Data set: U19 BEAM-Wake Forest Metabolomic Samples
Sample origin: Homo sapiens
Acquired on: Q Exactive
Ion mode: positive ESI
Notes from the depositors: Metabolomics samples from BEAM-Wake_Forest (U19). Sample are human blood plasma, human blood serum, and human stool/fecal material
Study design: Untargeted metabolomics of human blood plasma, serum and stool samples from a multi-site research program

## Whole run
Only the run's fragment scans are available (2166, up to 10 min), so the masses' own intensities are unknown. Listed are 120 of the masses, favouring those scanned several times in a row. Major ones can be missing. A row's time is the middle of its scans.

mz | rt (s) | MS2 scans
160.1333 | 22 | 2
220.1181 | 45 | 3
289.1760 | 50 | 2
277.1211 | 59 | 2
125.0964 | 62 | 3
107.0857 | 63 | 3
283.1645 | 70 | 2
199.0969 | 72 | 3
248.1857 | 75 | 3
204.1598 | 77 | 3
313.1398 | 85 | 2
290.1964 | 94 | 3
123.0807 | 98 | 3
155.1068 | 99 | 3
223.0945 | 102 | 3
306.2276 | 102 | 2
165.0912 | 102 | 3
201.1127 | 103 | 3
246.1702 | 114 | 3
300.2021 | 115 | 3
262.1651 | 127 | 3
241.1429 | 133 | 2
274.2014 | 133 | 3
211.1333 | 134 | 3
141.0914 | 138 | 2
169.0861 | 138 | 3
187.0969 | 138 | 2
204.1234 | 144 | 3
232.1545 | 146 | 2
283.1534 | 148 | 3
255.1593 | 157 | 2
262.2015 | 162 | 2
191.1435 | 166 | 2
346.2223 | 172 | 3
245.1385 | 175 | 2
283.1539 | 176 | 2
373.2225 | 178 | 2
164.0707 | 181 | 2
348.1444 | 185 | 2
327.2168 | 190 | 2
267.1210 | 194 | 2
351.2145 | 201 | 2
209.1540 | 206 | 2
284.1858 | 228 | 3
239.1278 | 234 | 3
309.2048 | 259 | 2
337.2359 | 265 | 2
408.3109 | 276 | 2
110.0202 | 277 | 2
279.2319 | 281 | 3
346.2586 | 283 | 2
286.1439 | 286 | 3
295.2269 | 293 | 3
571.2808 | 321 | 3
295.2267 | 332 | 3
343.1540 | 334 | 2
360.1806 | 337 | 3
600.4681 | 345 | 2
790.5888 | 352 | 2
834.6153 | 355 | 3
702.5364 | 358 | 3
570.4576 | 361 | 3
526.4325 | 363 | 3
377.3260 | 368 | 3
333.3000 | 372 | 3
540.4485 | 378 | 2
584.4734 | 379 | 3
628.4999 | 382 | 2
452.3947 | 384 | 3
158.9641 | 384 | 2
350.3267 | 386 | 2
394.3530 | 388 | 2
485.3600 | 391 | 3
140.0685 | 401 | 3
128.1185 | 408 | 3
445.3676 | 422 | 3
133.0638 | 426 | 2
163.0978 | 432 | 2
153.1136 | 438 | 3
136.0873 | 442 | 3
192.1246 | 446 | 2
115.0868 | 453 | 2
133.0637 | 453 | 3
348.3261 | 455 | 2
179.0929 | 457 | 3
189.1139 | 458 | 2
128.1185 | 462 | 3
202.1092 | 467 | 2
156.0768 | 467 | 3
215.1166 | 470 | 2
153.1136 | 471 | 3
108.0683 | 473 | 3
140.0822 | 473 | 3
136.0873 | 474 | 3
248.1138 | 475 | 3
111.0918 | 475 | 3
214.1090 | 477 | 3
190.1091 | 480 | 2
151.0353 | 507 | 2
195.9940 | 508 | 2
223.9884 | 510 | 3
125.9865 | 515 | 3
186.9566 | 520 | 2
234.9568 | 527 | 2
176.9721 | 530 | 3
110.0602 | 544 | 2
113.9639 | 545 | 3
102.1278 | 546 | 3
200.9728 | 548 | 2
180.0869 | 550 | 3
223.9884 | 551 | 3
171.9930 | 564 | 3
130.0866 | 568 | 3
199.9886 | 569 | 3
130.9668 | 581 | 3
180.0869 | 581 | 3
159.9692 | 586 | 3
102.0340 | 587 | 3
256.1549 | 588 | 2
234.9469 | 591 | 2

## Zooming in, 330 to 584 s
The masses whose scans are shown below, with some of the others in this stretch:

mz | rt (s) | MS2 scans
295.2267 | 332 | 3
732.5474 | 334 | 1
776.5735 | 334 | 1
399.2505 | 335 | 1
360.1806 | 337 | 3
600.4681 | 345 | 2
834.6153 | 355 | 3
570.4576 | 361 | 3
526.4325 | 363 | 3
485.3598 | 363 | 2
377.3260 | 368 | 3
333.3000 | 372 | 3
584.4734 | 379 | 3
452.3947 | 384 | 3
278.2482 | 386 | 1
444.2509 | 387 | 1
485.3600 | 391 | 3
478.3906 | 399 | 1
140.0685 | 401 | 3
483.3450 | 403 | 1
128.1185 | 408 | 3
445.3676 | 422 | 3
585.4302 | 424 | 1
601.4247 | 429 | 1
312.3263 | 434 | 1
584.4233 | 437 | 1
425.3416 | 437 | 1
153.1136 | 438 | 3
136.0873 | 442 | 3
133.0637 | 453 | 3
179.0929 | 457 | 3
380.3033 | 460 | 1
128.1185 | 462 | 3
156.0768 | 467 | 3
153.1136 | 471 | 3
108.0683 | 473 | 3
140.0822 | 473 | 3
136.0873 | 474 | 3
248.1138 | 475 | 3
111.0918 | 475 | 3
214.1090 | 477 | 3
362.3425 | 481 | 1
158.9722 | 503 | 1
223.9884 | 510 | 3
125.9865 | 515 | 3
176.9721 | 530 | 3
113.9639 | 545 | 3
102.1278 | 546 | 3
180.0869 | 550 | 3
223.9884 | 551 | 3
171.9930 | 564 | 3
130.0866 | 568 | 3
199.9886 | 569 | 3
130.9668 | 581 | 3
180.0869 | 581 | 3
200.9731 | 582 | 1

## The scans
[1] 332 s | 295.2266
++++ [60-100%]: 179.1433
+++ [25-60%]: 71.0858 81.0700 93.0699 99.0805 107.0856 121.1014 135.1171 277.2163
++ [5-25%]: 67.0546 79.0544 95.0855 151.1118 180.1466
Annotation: FA 18:3;O, C18H30O3, [M+H]+ (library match). Class: fatty acid.
Fragment ions:
  67.0546 C5H7+
  71.0858 C5H11+
  79.0544 C6H7+
  81.0700 C6H9+
  93.0699 C7H9+
  95.0855 C7H11+
  99.0805 C6H11O+
  107.0856 C8H11+
  121.1014 C9H13+
  135.1171 C10H15+
  151.1118 C10H15O+
  179.1433 C12H19O+
  277.2163 C18H29O2+

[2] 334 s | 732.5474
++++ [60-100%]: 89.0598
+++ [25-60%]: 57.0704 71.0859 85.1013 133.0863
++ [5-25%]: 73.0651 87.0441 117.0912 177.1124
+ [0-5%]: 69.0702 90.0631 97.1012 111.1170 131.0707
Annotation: C36H78NO13+; most likely C36H74O13 as [M+NH4]+. No structure assigned. Likely class: Organooxygen compounds.
Candidates for C36H74O13 [M+NH4]+, with the chance of each:
  CCCCCCCCCCCCOCCOCCOCCOCCOCCOCCOCCOCCOCCOCCOCCOCCO, p=0.46
  other, p=0.54
Fragment ions:
  57.0704 C4H9+
  69.0702 C5H9+
  71.0859 C5H11+
  73.0651 C4H9O+
  85.1013 C6H13+
  87.0441 C4H7O2+
  89.0598 C4H9O2+
  97.1012 C7H13+
  117.0912 C6H13O2+
  133.0863 C6H13O3+
  177.1124 C8H17O4+

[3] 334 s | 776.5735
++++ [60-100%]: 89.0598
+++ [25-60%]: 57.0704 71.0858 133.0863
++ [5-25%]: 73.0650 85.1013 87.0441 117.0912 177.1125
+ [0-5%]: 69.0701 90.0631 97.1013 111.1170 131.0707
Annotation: C38H82NO14+; most likely C38H78O14 as [M+NH4]+. No structure assigned. Likely class: Organooxygen compounds.
Candidates for C38H78O14 [M+NH4]+, with the chance of each:
  CCCCCCCCCCCCOCCOCCOCCOCCOCCOCCOCCOCCOCCOCCOCCOCCOCCO, p=0.47
  other, p=0.53
Fragment ions:
  57.0704 C4H9+
  69.0701 C5H9+
  71.0858 C5H11+
  73.0650 C4H9O+
  85.1013 C6H13+
  87.0441 C4H7O2+
  89.0598 C4H9O2+
  111.1170 C8H15+
  117.0912 C6H13O2+
  133.0863 C6H13O3+
  177.1125 C8H17O4+

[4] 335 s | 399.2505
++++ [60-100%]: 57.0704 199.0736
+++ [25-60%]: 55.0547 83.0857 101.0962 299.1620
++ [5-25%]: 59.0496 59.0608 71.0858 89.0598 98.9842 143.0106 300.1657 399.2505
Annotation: [M+H]+ of C18H39O7P: Tri(butoxyethyl)phosphate, CCCCOCCOP(=O)(OCCOCCCC)OCCOCCCC. Likely class: Organic phosphoric acids and derivatives.
Candidates for C18H39O7P [M+H]+, with the chance of each:
  Tri(butoxyethyl)phosphate, CCCCOCCOP(=O)(OCCOCCCC)OCCOCCCC, p=0.95
  other, p=0.05
Fragment ions:
  55.0547 C4H7+
  57.0704 C4H9+ from *CCCC
  59.0496 C3H7O+
  71.0858 C5H11+
  83.0857 C6H11+
  89.0598 C4H9O2+
  98.9842 H4O4P+
  101.0962 C6H13O+ from *CCOCCCC
  143.0106 C2H8O5P+
  199.0736 C6H16O5P+
  299.1620 C12H28O6P+ from *OP(=O)(OCCOCCCC)OCCOCCCC
  399.2505 C18H40O7P+ precursor

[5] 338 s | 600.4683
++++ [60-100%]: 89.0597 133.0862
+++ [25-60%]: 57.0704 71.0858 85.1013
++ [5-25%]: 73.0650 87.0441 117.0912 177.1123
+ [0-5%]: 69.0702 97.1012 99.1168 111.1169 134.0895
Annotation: [M+NH4]+, C30H62O10, CCCCCCCCCCCCOCCOCCOCCOCCOCCOCCOCCOCCOCCO, Polidocanol [level 2] Chain, branch and double-bond positions are not determined. (Organic oxygen compounds / Organooxygen compounds).
Fragment ions:
  57.0704 C4H9+
  69.0702 C5H9+
  71.0858 C5H11+
  73.0650 C4H9O+
  85.1013 C6H13+
  87.0441 C4H7O2+
  89.0597 C4H9O2+
  97.1012 C7H13+
  99.1168 C7H15+
  111.1169 C8H15+
  117.0912 C6H13O2+
  133.0862 C6H13O3+
  177.1123 C8H17O4+

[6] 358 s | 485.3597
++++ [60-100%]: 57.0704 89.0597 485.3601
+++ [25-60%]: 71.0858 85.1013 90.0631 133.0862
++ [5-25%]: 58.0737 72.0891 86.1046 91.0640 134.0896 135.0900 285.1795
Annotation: C29H50NaO4+; most likely C29H50O4 as [M+Na]+. No structure assigned. Another ion of the same compound would help confirm this.
Fragment ions:
  57.0704 C4H9+
  71.0858 C5H11+
  85.1013 C6H13+
  485.3601 C29H50NaO4+ precursor

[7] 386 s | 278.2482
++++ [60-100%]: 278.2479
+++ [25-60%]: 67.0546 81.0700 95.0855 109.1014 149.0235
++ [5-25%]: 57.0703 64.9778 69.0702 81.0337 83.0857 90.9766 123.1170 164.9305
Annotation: C18H32NO+; most likely C18H31NO as [M+H]+. No structure assigned.
Fragment ions:
  57.0703 C4H9+
  67.0546 C5H7+
  69.0702 C5H9+
  81.0337 C5H5O+
  81.0700 C6H9+
  83.0857 C6H11+
  95.0855 C7H11+
  109.1014 C8H13+
  123.1170 C9H15+
  278.2479 C18H32NO+ precursor

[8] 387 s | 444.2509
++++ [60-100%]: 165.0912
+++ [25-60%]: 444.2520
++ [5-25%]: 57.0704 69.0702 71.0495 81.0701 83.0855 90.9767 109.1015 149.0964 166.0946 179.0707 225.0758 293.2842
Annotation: C27H35NNaO3+; most likely C27H35NO3 as [M+Na]+. No structure assigned. Another ion of the same compound would help confirm this.
Fragment ions:
  57.0704 C4H9+
  69.0702 C5H9+
  71.0495 C4H7O+
  81.0701 C6H9+
  83.0855 C6H11+
  109.1015 C8H13+
  149.0964 C10H13O+
  165.0912 C10H13O2+
  179.0707 C10H11O3+
  444.2520 C27H35NNaO3+ precursor

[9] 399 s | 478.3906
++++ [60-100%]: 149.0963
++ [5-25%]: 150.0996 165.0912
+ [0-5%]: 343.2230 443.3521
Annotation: Tentatively 13'-carboxy-alpha-tocopherol, Cc1c(C)c2c(c(C)c1O)CCC(C)(CCCC(C)CCCC(C)CCCC(C)C(=O)O)O2 or a related isomer (C29H48O4, [M+NH4]+). Likely class: Prenol lipids.
Fragment ions:
  149.0963 C10H13O+
  165.0912 C10H13O2+

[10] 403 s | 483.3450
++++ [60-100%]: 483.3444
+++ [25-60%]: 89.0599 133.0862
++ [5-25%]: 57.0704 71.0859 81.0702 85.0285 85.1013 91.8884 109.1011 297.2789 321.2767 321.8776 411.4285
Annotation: Elutes with scan 9, and together they fit one molecule, C29H48O4, as [M+NH4]+ there and [M+Na]+ here. The ion is then C29H48NaO4+.
Fragment ions:
  57.0704 C4H9+
  71.0859 C5H11+
  81.0702 C6H9+
  85.0285 C4H5O2+
  85.1013 C6H13+
  109.1011 C8H13+
  297.2789 C19H37O2+
  321.2767 C19H38NaO2+
  483.3444 C29H48NaO4+ precursor

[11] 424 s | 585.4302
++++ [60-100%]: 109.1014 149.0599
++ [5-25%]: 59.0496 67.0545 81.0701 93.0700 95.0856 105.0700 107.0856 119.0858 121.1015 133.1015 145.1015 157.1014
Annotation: Ion formula C40H57O3+; adduct and structure open. Likely class: Prenol lipids.
Fragment ions:
  59.0496 C3H7O+
  67.0545 C5H7+
  81.0701 C6H9+
  93.0700 C7H9+
  95.0856 C7H11+
  105.0700 C8H9+
  107.0856 C8H11+
  109.1014 C8H13+
  119.0858 C9H11+
  121.1015 C9H13+
  133.1015 C10H13+
  145.1015 C11H13+
  149.0599 C9H9O2+
  157.1014 C12H13+

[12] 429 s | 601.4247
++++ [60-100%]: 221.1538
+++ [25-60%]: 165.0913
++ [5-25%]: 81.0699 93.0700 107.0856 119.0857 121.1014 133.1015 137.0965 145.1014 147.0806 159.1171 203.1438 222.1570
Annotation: Ion formula C40H57O4+; adduct and structure open. Likely class: Prenol lipids.
Fragment ions:
  81.0699 C6H9+
  93.0700 C7H9+
  107.0856 C8H11+
  119.0857 C9H11+
  121.1014 C9H13+
  133.1015 C10H13+
  137.0965 C9H13O+
  145.1014 C11H13+
  147.0806 C10H11O+
  159.1171 C12H15+
  165.0913 C10H13O2+
  203.1438 C14H19O+
  221.1538 C14H21O2+

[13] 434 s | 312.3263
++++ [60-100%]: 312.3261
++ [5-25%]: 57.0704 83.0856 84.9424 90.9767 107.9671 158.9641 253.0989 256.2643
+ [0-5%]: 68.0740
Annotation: Ion formula C20H42NO+; adduct and structure open.

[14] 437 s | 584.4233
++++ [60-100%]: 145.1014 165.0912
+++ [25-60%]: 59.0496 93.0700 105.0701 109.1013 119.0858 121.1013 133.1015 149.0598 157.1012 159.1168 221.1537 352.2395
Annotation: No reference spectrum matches. Candidate ion formulas, none certain: C36H59NO3P+, score 0.13. Low-mass fragments fit 159.1168 C12H15+, 157.1012 C12H13+, 145.1014 C11H13+, 133.1015 C10H13+, 121.1013 C9H13+, 119.0858 C9H11+, 109.1013 C8H13+, 105.0701 C8H9+, 93.0700 C7H9+, 59.0496 C3H7O+.

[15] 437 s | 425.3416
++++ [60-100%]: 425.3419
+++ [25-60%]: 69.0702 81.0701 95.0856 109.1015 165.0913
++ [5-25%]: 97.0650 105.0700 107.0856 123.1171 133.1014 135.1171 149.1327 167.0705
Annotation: Ion formula C29H45O2+; adduct and structure open.
Candidates, with the chance of each:
  alpha-Tocotrienol, CC(C)=CCCC(C)=CCCC(C)=CCCC1(C)CCc2c(C)c(O)c(C)c(C)c2O1 as [M+H]+, p=0.26
  CC(C)=CCCC(C)=CCCC(C)=CCCC1=CC(=O)OC2(CC(C)CCC2C(C)C)O1 as [M+H-H2O]+, p=0.06
  other, p=0.68
Fragment ions:
  69.0702 C5H9+
  81.0701 C6H9+
  95.0856 C7H11+
  97.0650 C6H9O+
  105.0700 C8H9+
  107.0856 C8H11+
  109.1015 C8H13+
  123.1171 C9H15+
  133.1014 C10H13+
  135.1171 C10H15+
  149.1327 C11H17+
  165.0913 C10H13O2+
  425.3419 C29H45O2+ precursor

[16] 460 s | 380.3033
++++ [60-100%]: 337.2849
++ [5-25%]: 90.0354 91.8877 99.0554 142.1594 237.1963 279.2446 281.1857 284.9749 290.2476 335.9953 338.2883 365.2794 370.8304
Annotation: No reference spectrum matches. No confident formula. Low-mass fragments fit 142.1594 C9H20N+, 99.0554 C4H7N2O+.

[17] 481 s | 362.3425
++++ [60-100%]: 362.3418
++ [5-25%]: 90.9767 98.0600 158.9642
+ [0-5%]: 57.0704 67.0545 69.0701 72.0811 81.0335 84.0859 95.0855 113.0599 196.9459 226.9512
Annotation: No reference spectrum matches. No confident formula. Low-mass fragments fit 113.0599 C6H9O2+, 98.0600 C5H8NO+, 95.0855 C7H11+, 81.0335 C5H5O+, 72.0811 C4H10N+, 69.0701 C5H9+, 67.0545 C5H7+, 57.0704 C4H9+.

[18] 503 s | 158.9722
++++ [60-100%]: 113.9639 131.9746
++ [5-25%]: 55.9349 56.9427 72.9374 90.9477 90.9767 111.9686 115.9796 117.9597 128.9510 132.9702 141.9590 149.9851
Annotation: Reads as inorganic or metal-containing ion.

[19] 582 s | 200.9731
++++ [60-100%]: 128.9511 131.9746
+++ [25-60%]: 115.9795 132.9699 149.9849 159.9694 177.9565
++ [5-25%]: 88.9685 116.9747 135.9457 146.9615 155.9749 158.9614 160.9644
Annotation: Reads as iron adduct ion (FeC5H7NO4+).

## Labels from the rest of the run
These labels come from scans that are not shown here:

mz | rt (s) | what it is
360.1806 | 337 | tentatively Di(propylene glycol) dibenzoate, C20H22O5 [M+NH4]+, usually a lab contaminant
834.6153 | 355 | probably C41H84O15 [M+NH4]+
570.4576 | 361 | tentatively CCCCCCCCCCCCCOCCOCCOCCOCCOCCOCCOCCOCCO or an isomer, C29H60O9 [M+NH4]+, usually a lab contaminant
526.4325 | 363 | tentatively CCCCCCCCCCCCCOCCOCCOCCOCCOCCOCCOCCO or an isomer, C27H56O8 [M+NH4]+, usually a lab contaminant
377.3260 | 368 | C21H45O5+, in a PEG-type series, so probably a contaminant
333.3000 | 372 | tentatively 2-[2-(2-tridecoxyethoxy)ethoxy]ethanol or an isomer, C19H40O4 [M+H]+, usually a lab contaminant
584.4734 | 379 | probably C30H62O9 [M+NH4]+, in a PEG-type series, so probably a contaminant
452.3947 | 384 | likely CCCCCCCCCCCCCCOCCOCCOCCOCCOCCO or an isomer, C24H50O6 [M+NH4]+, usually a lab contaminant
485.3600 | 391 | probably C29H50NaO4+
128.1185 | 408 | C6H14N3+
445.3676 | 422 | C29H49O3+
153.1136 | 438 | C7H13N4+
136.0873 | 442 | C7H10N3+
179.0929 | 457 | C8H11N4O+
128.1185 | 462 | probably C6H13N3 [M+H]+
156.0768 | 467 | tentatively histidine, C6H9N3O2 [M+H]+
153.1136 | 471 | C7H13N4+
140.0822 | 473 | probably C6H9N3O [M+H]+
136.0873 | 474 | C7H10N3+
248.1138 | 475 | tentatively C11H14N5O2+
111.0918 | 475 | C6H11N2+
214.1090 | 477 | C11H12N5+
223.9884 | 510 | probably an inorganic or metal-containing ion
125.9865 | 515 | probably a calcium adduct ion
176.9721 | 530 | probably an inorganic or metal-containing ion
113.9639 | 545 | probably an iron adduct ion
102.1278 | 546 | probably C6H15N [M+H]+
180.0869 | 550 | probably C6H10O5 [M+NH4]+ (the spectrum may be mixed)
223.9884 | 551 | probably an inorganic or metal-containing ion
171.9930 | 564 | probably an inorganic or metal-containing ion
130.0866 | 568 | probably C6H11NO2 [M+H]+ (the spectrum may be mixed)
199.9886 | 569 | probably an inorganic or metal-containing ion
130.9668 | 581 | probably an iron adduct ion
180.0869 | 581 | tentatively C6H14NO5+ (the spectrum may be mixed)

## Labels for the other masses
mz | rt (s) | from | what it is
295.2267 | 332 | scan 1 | putatively FA 18:3;O, C18H30O3 [M+H]+
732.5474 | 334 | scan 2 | probably C36H74O13 [M+NH4]+
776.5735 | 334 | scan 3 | probably C38H78O14 [M+NH4]+
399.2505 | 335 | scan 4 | Tri(butoxyethyl)phosphate, C18H39O7P [M+H]+, usually a lab contaminant
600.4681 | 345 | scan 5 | putatively Polidocanol or an isomer, C30H62O10 [M+NH4]+, usually a lab contaminant
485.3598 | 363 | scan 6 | probably C29H50O4 [M+Na]+
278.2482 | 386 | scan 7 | probably C18H31NO [M+H]+
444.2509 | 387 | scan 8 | probably C27H35NO3 [M+Na]+
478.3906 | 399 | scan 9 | tentatively 13'-carboxy-alpha-tocopherol or an isomer, C29H48O4 [M+NH4]+
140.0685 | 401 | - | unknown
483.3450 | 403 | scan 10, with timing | probably [M+Na]+ of the molecule that gives 478.3906 (tentatively 13'-carboxy-alpha-tocopherol or an isomer)
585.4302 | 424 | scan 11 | C40H57O3+
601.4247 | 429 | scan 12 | C40H57O4+
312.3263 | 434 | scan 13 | probably C20H42NO+
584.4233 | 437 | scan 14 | unknown
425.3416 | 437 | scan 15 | C29H45O2+
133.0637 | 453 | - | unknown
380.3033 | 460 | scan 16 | unknown
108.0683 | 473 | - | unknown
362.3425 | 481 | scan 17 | unknown
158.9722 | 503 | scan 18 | probably an inorganic or metal-containing ion
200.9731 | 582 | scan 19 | probably an iron adduct ion

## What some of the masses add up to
- At 399 s, 2 masses probably come from one molecule, tentatively 13'-carboxy-alpha-tocopherol or an isomer (C29H48O4): 478.3906 [M+NH4]+ and 483.3450 [M+Na]+.